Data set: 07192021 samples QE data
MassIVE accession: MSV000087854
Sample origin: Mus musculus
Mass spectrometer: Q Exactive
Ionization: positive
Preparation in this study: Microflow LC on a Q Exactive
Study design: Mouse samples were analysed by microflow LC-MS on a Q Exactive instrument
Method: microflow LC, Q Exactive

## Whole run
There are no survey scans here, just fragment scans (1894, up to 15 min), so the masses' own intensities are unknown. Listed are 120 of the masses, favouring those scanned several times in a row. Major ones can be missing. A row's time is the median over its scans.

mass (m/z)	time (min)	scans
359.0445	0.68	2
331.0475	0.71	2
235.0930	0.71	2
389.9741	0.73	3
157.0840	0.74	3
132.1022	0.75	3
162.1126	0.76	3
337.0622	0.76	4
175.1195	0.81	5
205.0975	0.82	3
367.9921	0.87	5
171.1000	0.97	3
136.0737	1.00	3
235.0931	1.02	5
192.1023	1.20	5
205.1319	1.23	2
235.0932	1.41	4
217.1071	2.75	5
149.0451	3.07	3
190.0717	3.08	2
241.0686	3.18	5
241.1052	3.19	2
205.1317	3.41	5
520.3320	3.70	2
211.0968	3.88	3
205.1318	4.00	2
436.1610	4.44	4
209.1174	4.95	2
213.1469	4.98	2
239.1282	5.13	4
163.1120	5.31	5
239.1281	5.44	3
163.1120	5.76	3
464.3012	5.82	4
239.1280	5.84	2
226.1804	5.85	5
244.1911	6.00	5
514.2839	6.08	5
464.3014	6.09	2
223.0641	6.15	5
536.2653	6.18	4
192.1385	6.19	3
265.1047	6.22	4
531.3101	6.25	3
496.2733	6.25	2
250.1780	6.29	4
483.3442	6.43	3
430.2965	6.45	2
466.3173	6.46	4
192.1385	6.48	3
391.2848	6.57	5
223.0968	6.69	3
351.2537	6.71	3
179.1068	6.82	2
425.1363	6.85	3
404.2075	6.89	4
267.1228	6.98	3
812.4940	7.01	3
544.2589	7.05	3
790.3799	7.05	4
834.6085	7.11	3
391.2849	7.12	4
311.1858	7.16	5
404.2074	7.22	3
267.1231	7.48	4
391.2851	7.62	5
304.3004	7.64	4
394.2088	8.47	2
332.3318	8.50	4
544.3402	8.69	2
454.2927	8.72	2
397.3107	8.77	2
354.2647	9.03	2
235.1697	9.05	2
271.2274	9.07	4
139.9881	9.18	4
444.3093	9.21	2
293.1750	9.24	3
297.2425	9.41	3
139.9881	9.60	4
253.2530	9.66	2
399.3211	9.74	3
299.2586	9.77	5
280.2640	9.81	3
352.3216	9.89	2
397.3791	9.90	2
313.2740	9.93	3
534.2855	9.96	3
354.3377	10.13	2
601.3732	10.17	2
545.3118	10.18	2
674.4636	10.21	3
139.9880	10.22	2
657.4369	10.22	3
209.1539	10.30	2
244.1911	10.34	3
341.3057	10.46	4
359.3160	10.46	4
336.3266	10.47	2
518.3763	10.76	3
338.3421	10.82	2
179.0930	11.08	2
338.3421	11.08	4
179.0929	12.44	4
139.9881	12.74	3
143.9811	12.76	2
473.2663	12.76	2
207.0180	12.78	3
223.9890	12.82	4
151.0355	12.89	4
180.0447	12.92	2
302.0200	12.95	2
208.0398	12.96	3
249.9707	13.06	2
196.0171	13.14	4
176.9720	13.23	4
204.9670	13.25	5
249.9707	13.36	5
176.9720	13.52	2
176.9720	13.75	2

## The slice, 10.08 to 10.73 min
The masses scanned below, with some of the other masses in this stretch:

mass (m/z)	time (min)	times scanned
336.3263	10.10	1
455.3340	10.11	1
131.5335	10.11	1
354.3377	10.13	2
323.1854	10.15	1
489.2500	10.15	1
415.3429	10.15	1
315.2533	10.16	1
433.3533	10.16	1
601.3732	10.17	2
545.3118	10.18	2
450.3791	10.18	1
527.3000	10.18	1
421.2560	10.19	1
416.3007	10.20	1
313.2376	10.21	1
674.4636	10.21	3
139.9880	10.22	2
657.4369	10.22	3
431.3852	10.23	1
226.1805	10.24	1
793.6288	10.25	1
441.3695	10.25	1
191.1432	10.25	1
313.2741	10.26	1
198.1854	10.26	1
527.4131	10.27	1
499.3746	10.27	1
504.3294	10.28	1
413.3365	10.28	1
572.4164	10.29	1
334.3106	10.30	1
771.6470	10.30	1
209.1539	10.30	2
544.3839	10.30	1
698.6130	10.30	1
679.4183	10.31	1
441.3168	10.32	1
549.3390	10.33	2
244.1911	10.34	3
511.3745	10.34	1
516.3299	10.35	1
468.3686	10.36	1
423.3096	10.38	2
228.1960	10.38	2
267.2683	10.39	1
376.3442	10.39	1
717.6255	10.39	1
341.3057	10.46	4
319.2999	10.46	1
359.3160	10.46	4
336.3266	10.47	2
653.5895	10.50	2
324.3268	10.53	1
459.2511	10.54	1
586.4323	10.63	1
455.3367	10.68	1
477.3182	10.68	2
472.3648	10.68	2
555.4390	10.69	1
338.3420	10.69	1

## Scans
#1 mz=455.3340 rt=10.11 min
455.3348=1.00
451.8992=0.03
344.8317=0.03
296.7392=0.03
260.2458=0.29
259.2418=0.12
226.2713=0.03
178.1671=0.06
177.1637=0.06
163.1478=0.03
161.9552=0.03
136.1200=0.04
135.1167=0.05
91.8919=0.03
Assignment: Best ion formula, uncertain: C24H48NaO6+. This ion alone may not settle the call.

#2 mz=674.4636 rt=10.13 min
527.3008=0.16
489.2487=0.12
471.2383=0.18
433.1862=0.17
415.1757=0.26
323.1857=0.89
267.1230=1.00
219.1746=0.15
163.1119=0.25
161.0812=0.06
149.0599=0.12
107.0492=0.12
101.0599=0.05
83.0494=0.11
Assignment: Likely CC(C)(C)c1cc(CCC(=O)OCC(CO)(CO)COC(=O)CCc2cc(C(C)(C)C)c(O)c(C(C)(C)C)c2)cc(C(C)(C)C)c1O (C39H60O8, [M+NH4]+). Class: Benzene and substituted derivatives.
Peaks: 83.0494 C5H7O+ | 101.0599 C5H9O2+ | 107.0492 C7H7O+ hydroxybenzyl | 149.0599 C9H9O2+ | 161.0812 C7H13O4+ | 163.1119 C11H15O+ | 219.1746 C15H23O+ | 267.1230 C14H19O5+ | 323.1857 C18H27O5+ | 433.1862 C23H29O8+ | 489.2487 C27H37O8+
Possible structures for C39H60O8 [M+NH4]+ (probability): CC(C)(C)c1cc(CCC(=O)OCC(CO)(CO)COC(=O)CCc2cc(C(C)(C)C)c(O)c(C(C)(C)C)c2)cc(C(C)(C)C)c1O (0.77) | not listed (0.23)

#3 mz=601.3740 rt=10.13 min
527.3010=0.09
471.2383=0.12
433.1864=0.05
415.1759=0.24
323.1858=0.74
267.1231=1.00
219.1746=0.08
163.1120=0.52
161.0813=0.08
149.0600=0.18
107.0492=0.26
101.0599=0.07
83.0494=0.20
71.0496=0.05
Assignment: Best ion formula, uncertain: C35H53O8+.
Peaks: 71.0496 C4H7O+ | 83.0494 C5H7O+ | 101.0599 C5H9O2+ | 107.0492 C7H7O+ | 149.0600 C9H9O2+ | 161.0813 C7H13O4+ | 163.1120 C11H15O+ | 219.1746 C15H23O+ | 267.1231 C14H19O5+ | 323.1858 C18H27O5+ | 415.1759 C23H27O7+ | 433.1864 C23H29O8+ | 471.2383 C27H35O7+ | 527.3010 C31H43O7+ loss of C4H10O
Possible structures for C35H52O8 [M+H]+ (probability): CC(C)(C)c1cc(CCC(=O)OCC(CO)(CO)COC(=O)CCc2cc(C(C)(C)C)c(O)c(C(C)(C)C)c2)ccc1O (in silico) (0.16) | not listed (0.84)

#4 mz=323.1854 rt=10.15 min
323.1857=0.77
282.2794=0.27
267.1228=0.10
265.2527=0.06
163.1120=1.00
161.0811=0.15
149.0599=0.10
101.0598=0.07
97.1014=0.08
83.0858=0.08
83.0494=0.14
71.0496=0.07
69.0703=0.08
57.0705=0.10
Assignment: Best ion formula, uncertain: C18H27O5+. This spectrum alone may not be enough to confirm it.
Peaks: 57.0705 C4H9+ | 69.0703 C5H9+ | 71.0496 C4H7O+ | 83.0494 C5H7O+ | 83.0858 C6H11+ | 97.1014 C7H13+ | 101.0598 C5H9O2+ | 149.0599 C9H9O2+ | 161.0811 C7H13O4+ | 163.1120 C11H15O+ | 267.1228 C14H19O5+ loss of C4H8 | 323.1857 C18H27O5+ precursor

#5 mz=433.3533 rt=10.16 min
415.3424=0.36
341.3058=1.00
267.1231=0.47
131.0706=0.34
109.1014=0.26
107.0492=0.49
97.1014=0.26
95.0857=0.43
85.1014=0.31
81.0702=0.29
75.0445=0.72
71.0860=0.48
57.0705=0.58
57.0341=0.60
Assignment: Tentatively 3-(2,3-Dihydroxypropoxy)-2-hydroxypropyl stearate, CCCCCCCCCCCCCCCCCC(=O)OCC(O)COCC(O)CO or a related isomer (C24H48O6, [M+H]+). Class: Glycerolipids.
Peaks: 57.0341 C3H5O+ | 57.0705 C4H9+ | 71.0860 C5H11+ | 75.0445 C3H7O2+ | 81.0702 C6H9+ | 85.1014 C6H13+ | 95.0857 C7H11+ | 97.1014 C7H13+ | 107.0492 C7H7O+ | 109.1014 C8H13+ | 131.0706 C6H11O3+ | 341.3058 C21H41O3+ loss of C3H8O3 | 415.3424 C24H47O5+ loss of H2O

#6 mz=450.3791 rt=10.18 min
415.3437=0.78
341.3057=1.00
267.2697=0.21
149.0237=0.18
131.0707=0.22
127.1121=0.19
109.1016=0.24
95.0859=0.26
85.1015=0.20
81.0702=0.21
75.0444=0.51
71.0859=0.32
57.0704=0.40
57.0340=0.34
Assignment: Elutes with scan 5, and the two masses fit one molecule, C24H48O6, as [M+H]+ there and [M+NH4]+ here. Tentatively 3-(2,3-Dihydroxypropoxy)-2-hydroxypropyl stearate, CCCCCCCCCCCCCCCCCC(=O)OCC(O)COCC(O)CO or a related isomer (C24H48O6, [M+NH4]+). Class: Glycerolipids.
Peaks: 57.0340 C3H5O+ | 57.0704 C4H9+ | 71.0859 C5H11+ | 75.0444 C3H7O2+ | 81.0702 C6H9+ | 85.1015 C6H13+ | 95.0859 C7H11+ | 109.1016 C8H13+ | 127.1121 C8H15O+ | 131.0707 C6H11O3+ | 341.3057 C21H41O3+ | 415.3437 C24H47O5+ loss of H2O + NH3

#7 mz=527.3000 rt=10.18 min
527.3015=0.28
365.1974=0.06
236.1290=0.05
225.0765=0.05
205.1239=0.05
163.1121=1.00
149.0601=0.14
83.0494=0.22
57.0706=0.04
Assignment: Best ion formula, uncertain: C31H43O7+. This ion alone may not settle the call.
Peaks: 57.0706 C4H9+ | 83.0494 C5H7O+ | 149.0601 C9H9O2+ | 163.1121 C11H15O+ | 225.0765 C11H13O5+ | 365.1974 C20H29O6+ | 527.3015 C31H43O7+ precursor

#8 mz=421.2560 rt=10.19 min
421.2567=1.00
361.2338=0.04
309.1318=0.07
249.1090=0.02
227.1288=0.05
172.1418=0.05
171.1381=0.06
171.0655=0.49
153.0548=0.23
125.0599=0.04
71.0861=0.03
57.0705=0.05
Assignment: Likely formula C22H38O6 ([M+Na]+, ion C22H38NaO6+).
Peaks: 57.0705 C4H9+ | 71.0861 C5H11+ | 125.0599 C7H9O2+ | 153.0548 C8H9O3+ | 171.0655 C8H11O4+ | 171.1381 C10H19O2+ | 227.1288 C12H19O4+ | 309.1318 C14H22NaO6+ | 421.2567 C22H38NaO6+ precursor

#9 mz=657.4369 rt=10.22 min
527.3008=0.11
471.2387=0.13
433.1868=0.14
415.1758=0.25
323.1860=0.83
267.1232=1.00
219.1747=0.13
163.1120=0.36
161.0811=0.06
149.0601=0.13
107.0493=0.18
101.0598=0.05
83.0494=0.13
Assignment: Comes out with scan 2, and the two masses fit one molecule, C39H60O8, as [M+NH4]+ there and [M+H]+ here. [M+H]+ of C39H60O8; best candidate, uncertain: CC(C)(C)c1cc(CCC(=O)OCC(CO)(CO)COC(=O)CCc2cc(C(C)(C)C)c(O)c(C(C)(C)C)c2)cc(C(C)(C)C)c1O. Class: Benzene and substituted derivatives.
Peaks: 83.0494 C5H7O+ | 101.0598 C5H9O2+ | 107.0493 C7H7O+ | 149.0601 C9H9O2+ | 161.0811 C7H13O4+ | 163.1120 C11H15O+ | 219.1747 C15H23O+ | 267.1232 C14H19O5+ | 323.1860 C18H27O5+ | 415.1758 C23H27O7+ | 433.1868 C23H29O8+ | 471.2387 C27H35O7+ | 527.3008 C31H43O7+
Possible structures for C39H60O8 [M+H]+ (probability): CC(C)(C)c1cc(CCC(=O)OCC(CO)(CO)COC(=O)CCc2cc(C(C)(C)C)c(O)c(C(C)(C)C)c2)cc(C(C)(C)C)c1O (0.62) | CC(C)(C)c1cc(CCC(=O)OCC(C)(COC(=O)CCc2cc(C(C)(C)C)c(O)c(C(C)(C)C)c2)C(O)O)cc(C(C)(C)C)c1O (0.07) | not listed (0.31)

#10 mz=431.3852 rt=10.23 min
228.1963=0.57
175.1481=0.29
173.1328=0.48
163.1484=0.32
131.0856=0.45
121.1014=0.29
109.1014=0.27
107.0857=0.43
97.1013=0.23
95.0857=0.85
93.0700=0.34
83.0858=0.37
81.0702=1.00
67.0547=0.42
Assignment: Ranked ion formulas (unconfirmed): C24H51N2O4+ 0.69. Under C24H51N2O4+: peaks explained: 228.1963 C13H26NO2+, 175.1481 C13H19+, 173.1328 C13H17+, 163.1484 C12H19+, 131.0856 C10H11+, 121.1014 C9H13+, 109.1014 C8H13+, 107.0857 C8H11+, 97.1013 C7H13+, 95.0857 C7H11+, 93.0700 C7H9+, 83.0858 C6H11+, 81.0702 C6H9+, 67.0547 C5H7+. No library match.

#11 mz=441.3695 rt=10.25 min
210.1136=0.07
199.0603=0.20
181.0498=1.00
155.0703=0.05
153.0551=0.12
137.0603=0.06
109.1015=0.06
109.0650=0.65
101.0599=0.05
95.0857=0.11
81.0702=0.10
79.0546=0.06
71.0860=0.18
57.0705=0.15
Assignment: By mass alone: 155.0703 C8H11O3+, 153.0551 C8H9O3+, 137.0603 C8H9O2+, 109.1015 C8H13+, 109.0650 C7H9O+, 101.0599 C5H9O2+, 95.0857 C7H11+, 81.0702 C6H9+, 79.0546 C6H7+, 71.0860 C5H11+, 57.0705 C4H9+. No formula scored well. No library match.

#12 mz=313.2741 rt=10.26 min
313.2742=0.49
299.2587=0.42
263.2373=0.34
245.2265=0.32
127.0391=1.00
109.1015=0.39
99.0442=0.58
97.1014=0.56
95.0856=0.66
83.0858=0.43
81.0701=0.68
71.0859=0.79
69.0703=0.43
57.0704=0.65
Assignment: Ion formula C19H37O3+; adduct and structure open.
Peaks: 57.0704 C4H9+ | 69.0703 C5H9+ | 71.0859 C5H11+ | 81.0701 C6H9+ | 83.0858 C6H11+ | 95.0856 C7H11+ | 97.1014 C7H13+ | 99.0442 C5H7O2+ | 109.1015 C8H13+ | 245.2265 C18H29+ | 263.2373 C18H31O+ | 299.2587 C18H35O3+ loss of CH2 | 313.2742 C19H37O3+ precursor

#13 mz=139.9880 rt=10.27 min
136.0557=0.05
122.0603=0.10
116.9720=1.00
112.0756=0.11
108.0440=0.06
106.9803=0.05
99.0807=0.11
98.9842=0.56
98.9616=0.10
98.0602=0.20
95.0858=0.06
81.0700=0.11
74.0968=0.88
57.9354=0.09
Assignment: Reads as inorganic or metal-containing ion.

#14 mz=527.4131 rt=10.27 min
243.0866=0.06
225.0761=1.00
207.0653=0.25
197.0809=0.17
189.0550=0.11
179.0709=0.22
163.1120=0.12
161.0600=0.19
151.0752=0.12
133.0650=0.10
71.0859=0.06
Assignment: By mass alone: 163.1120 C11H15O+, 71.0859 C5H11+. No formula scored well. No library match.

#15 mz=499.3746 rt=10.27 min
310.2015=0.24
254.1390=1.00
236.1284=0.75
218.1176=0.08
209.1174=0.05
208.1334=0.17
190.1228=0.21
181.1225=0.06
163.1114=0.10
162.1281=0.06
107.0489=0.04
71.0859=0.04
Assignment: Best ion formula, uncertain: C27H51N2O6+.
Peaks: 71.0859 C5H11+ | 107.0489 C7H7O+ | 162.1281 C11H16N+ | 163.1114 C11H15O+ | 181.1225 C11H17O2+ | 190.1228 C12H16NO+ | 208.1334 C12H18NO2+ | 209.1174 C12H17O3+ | 218.1176 C13H16NO2+ | 236.1284 C13H18NO3+ | 254.1390 C13H20NO4+ | 310.2015 C17H28NO4+

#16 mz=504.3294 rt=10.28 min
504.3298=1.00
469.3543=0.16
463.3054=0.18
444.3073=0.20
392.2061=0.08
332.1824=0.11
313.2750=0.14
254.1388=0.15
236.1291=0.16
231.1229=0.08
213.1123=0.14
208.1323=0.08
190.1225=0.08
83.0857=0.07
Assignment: Neutral losses: C2H4O2 to 444.3073. By mass alone: 83.0857 C6H11+. No formula scored well. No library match.

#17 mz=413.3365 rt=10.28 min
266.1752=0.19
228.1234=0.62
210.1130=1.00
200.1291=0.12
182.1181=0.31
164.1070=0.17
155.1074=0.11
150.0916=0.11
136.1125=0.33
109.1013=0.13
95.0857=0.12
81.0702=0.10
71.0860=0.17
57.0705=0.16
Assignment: Best ion formula, uncertain: C23H45N2O4+.
Peaks: 57.0705 C4H9+ | 71.0860 C5H11+ | 81.0702 C6H9+ | 95.0857 C7H11+ | 109.1013 C8H13+ | 136.1125 C9H14N+ | 150.0916 C9H12NO+ | 155.1074 C9H15O2+ | 164.1070 C10H14NO+ | 182.1181 C10H16NO2+ | 200.1291 C10H18NO3+ | 210.1130 C11H16NO3+ | 228.1234 C11H18NO4+

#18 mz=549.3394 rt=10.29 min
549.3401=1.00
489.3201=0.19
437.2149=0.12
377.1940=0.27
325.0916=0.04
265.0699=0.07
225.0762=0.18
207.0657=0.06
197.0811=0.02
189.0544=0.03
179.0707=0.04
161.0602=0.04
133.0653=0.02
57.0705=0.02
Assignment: By mass alone: 57.0705 C4H9+. No formula scored well. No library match.

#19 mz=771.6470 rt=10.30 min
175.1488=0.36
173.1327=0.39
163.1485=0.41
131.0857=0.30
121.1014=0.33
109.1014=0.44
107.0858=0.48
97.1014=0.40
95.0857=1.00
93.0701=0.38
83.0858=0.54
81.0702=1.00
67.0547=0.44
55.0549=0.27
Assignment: By mass alone: 173.1327 C13H17+, 163.1485 C12H19+, 131.0857 C10H11+, 121.1014 C9H13+, 109.1014 C8H13+, 107.0858 C8H11+, 97.1014 C7H13+, 95.0857 C7H11+, 93.0701 C7H9+, 83.0858 C6H11+, 81.0702 C6H9+, 67.0547 C5H7+, 55.0549 C4H7+. No formula scored well. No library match.

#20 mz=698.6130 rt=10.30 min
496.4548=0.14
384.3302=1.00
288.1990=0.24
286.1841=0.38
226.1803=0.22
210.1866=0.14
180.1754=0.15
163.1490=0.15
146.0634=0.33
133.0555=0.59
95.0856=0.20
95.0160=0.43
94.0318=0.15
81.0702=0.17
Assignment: By mass alone: 163.1490 C12H19+, 95.0856 C7H11+, 81.0702 C6H9+. No formula scored well. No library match.

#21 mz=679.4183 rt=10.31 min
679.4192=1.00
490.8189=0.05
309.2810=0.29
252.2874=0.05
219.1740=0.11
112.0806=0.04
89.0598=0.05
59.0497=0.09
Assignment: Best ion formula, uncertain: C39H60NaO8+. A better scan would help confirm this.

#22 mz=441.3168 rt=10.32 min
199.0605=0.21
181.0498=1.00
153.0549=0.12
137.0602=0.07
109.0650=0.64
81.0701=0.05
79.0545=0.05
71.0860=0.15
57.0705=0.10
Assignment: By mass alone: 153.0549 C8H9O3+, 137.0602 C8H9O2+, 109.0650 C7H9O+, 81.0701 C6H9+, 71.0860 C5H11+, 57.0705 C4H9+. No formula scored well. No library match.

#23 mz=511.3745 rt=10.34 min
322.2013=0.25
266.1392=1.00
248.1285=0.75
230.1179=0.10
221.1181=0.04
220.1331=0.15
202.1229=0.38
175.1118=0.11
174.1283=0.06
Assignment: Ranked ion formulas (unconfirmed): C28H51N2O6+ 0.73. Under C28H51N2O6+: assigned ions: 322.2013 C18H28NO4+, 266.1392 C14H20NO4+, 248.1285 C14H18NO3+, 230.1179 C14H16NO2+, 221.1181 C13H17O3+, 220.1331 C13H18NO2+, 202.1229 C13H16NO+, 175.1118 C12H15O+, 174.1283 C12H16N+. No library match.

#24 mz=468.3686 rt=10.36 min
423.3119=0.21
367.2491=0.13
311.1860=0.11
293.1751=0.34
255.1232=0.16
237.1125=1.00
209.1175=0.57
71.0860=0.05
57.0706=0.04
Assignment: Neutral losses: C2H7N to 423.3119. Ranked ion formulas (unconfirmed): C27H50NO5+ 0.84. Under C27H50NO5+: fragment formulas: 423.3119 C25H43O5+, 367.2491 C21H35O5+, 311.1860 C17H27O5+, 255.1232 C13H19O5+, 237.1125 C13H17O4+, 209.1175 C12H17O3+, 71.0860 C5H11+, 57.0706 C4H9+. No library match.

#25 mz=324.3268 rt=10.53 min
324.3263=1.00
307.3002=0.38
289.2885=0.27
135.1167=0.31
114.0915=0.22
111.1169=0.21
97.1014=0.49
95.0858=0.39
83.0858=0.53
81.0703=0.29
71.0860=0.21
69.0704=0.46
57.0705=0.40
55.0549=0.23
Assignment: Likely the lipid FA 21:1 amide (C21H41NO, [M+H]+).
Peaks: 55.0549 C4H7+ | 57.0705 C4H9+ | 69.0704 C5H9+ | 71.0860 C5H11+ | 81.0703 C6H9+ | 83.0858 C6H11+ | 95.0858 C7H11+ | 97.1014 C7H13+ | 111.1169 C8H15+ | 114.0915 C6H12NO+ | 135.1167 C10H15+ | 289.2885 C21H37+ loss of H2O + NH3 | 307.3002 C21H39O+ loss of NH3 | 324.3263 C21H42NO+ precursor

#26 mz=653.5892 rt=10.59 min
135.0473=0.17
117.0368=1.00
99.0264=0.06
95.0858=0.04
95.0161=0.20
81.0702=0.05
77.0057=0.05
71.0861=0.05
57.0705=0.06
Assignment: By mass alone: 71.0861 C5H11+, 57.0705 C4H9+. Ranked ion formulas (unconfirmed): C41H81O3S+ 0.14. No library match.

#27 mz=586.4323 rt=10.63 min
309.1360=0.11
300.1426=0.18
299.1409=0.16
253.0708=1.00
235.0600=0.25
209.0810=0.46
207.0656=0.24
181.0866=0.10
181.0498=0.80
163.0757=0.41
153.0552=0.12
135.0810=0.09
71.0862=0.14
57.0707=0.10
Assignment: Likely formula C32H56O8 ([M+NH4]+, ion C32H60NO8+).
Peaks: 57.0707 C4H9+ | 71.0862 C5H11+ | 135.0810 C9H11O+ | 153.0552 C8H9O3+ | 163.0757 C10H11O2+ | 181.0498 C9H9O4+ | 181.0866 C10H13O3+ | 207.0656 C11H11O4+ | 209.0810 C11H13O4+ | 235.0600 C12H11O5+ | 253.0708 C12H13O6+

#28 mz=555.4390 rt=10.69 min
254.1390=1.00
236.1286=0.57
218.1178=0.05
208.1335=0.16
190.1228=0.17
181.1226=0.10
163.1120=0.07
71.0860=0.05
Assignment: Best ion formula, uncertain: C31H59N2O6+.
Peaks: 71.0860 C5H11+ | 163.1120 C11H15O+ | 181.1226 C11H17O2+ | 190.1228 C12H16NO+ | 208.1335 C12H18NO2+ | 218.1178 C13H16NO2+ | 236.1286 C13H18NO3+ | 254.1390 C13H20NO4+

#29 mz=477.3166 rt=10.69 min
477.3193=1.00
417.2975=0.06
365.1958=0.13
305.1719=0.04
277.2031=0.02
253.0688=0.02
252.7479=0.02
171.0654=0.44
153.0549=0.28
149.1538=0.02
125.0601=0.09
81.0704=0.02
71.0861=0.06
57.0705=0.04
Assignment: Likely formula C26H46O6 ([M+Na]+, ion C26H46NaO6+).
Peaks: 57.0705 C4H9+ | 71.0861 C5H11+ | 81.0704 C6H9+ | 125.0601 C7H9O2+ | 153.0549 C8H9O3+ | 171.0654 C8H11O4+ | 253.0688 C10H14NaO6+ | 305.1719 C16H26NaO4+ | 417.2975 C24H42NaO4+ loss of C2H4O2 | 477.3193 C26H46NaO6+ precursor
Possible structures for C26H46O6 [M+Na]+ (probability): CCCCC(CC)COC(=O)C1CCC(OC(C)=O)CC1C(=O)OCC(CC)CCCC (in silico) (0.06) | CCCCC(CC)COC(=O)C1CC(OC(C)=O)CC(C(=O)OCC(CC)CCCC)C1 (in silico) (0.04) | not listed (0.90)

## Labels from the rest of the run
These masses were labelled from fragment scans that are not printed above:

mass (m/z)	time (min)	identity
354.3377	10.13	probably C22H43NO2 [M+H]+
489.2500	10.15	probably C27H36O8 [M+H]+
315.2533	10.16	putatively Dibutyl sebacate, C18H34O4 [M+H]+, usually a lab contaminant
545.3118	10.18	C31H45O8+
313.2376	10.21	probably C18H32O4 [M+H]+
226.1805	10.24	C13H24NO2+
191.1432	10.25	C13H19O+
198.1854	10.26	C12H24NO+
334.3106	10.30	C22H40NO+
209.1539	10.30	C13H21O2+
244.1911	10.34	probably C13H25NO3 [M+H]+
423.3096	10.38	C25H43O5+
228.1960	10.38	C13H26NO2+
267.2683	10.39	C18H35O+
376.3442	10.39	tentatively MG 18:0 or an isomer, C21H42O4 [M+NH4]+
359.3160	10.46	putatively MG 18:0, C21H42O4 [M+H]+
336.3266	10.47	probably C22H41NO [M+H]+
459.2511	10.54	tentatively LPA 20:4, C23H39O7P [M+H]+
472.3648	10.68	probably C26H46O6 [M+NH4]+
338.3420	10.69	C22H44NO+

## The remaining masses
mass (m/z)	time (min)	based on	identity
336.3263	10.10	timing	probably [M+H-H2O]+ of the molecule that gives 354.3377 (C22H43NO2)
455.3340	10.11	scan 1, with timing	probably [M+Na]+ of the molecule that gives 433.3533 (C24H48O6), usually a lab contaminant
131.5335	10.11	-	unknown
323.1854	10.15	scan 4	tentatively C18H27O5+
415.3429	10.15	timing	probably [M+H-H2O]+ of the molecule that gives 433.3533 (C24H48O6), usually a lab contaminant
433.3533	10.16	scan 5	tentatively 3-(2,3-Dihydroxypropoxy)-2-hydroxypropyl stearate or an isomer, C24H48O6 [M+H]+, usually a lab contaminant
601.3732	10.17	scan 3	tentatively C35H53O8+
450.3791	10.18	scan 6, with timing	probably [M+NH4]+ of the molecule that gives 433.3533 (C24H48O6), usually a lab contaminant
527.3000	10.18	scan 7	tentatively C31H43O7+
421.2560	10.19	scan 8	probably C22H38O6 [M+Na]+
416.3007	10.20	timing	probably [M+NH4]+ of the molecule that gives 421.2560 (C22H38O6)
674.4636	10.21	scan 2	likely CC(C)(C)c1cc(CCC(=O)OCC(CO)(CO)COC(=O)CCc2cc(C(C)(C)C)c(O)c(C(C)(C)C)c2)cc(C(C)(C)C)c1O, C39H60O8 [M+NH4]+, usually a lab contaminant
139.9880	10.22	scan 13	probably an inorganic or metal-containing ion
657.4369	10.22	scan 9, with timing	probably [M+H]+ of the molecule that gives 674.4636 (C39H60O8), usually a lab contaminant
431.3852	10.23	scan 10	unknown
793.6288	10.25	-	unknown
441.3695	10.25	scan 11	unknown
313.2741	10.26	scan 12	C19H37O3+
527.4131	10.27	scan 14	unknown
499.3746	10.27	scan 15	tentatively C27H51N2O6+
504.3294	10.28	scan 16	unknown
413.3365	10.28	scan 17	tentatively C23H45N2O4+
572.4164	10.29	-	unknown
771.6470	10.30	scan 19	unknown
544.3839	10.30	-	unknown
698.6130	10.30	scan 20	unknown
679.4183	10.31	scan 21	tentatively C39H60NaO8+
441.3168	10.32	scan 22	unknown
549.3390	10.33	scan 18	unknown
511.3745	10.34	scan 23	unknown
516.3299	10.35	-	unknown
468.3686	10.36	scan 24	unknown
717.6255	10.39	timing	probably [2M+H]+ of the molecule that gives 359.3160 (putatively MG 18:0)
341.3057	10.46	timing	probably [M+H-H2O]+ of the molecule that gives 359.3160 (putatively MG 18:0)
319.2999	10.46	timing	probably [M+H-NH3]+ of the molecule that gives 336.3266 (C22H41NO)
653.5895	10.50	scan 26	unknown
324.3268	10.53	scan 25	likely FA 21:1 amide, C21H41NO [M+H]+
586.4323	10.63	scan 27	probably C32H56O8 [M+NH4]+
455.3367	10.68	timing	probably [M+H]+ of the molecule that gives 477.3182 (C26H46O6)
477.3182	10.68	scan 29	probably C26H46O6 [M+Na]+
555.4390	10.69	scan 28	tentatively C31H59N2O6+

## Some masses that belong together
- At 10.13 min, 2 masses probably come from one molecule, C22H43NO2: 354.3377 [M+H]+ and 336.3263 [M+H-H2O]+.
- At 10.16 min, 4 masses probably come from one molecule, tentatively 3-(2,3-Dihydroxypropoxy)-2-hydroxypropyl stearate or an isomer (C24H48O6), usually a lab contaminant: 433.3533 [M+H]+, 455.3340 [M+Na]+, 450.3791 [M+NH4]+ and 415.3429 [M+H-H2O]+.
- At 10.19 min, 2 masses probably come from one molecule, C22H38O6: 421.2560 [M+Na]+ and 416.3007 [M+NH4]+.
- At 10.21 min, 2 masses probably come from one molecule, likely CC(C)(C)c1cc(CCC(=O)OCC(CO)(CO)COC(=O)CCc2cc(C(C)(C)C)c(O)c(C(C)(C)C)c2)cc(C(C)(C)C)c1O (C39H60O8), usually a lab contaminant: 674.4636 [M+NH4]+ and 657.4369 [M+H]+.
- At 10.46 min, 3 masses probably come from one molecule, putatively MG 18:0 (C21H42O4): 359.3160 [M+H]+, 341.3057 [M+H-H2O]+ and 717.6255 [2M+H]+.
- At 10.47 min, 2 masses probably come from one molecule, C22H41NO: 336.3266 [M+H]+ and 319.2999 [M+H-NH3]+.
- At 10.68 min, 2 masses probably come from one molecule, C26H46O6: 477.3182 [M+Na]+ and 455.3367 [M+H]+.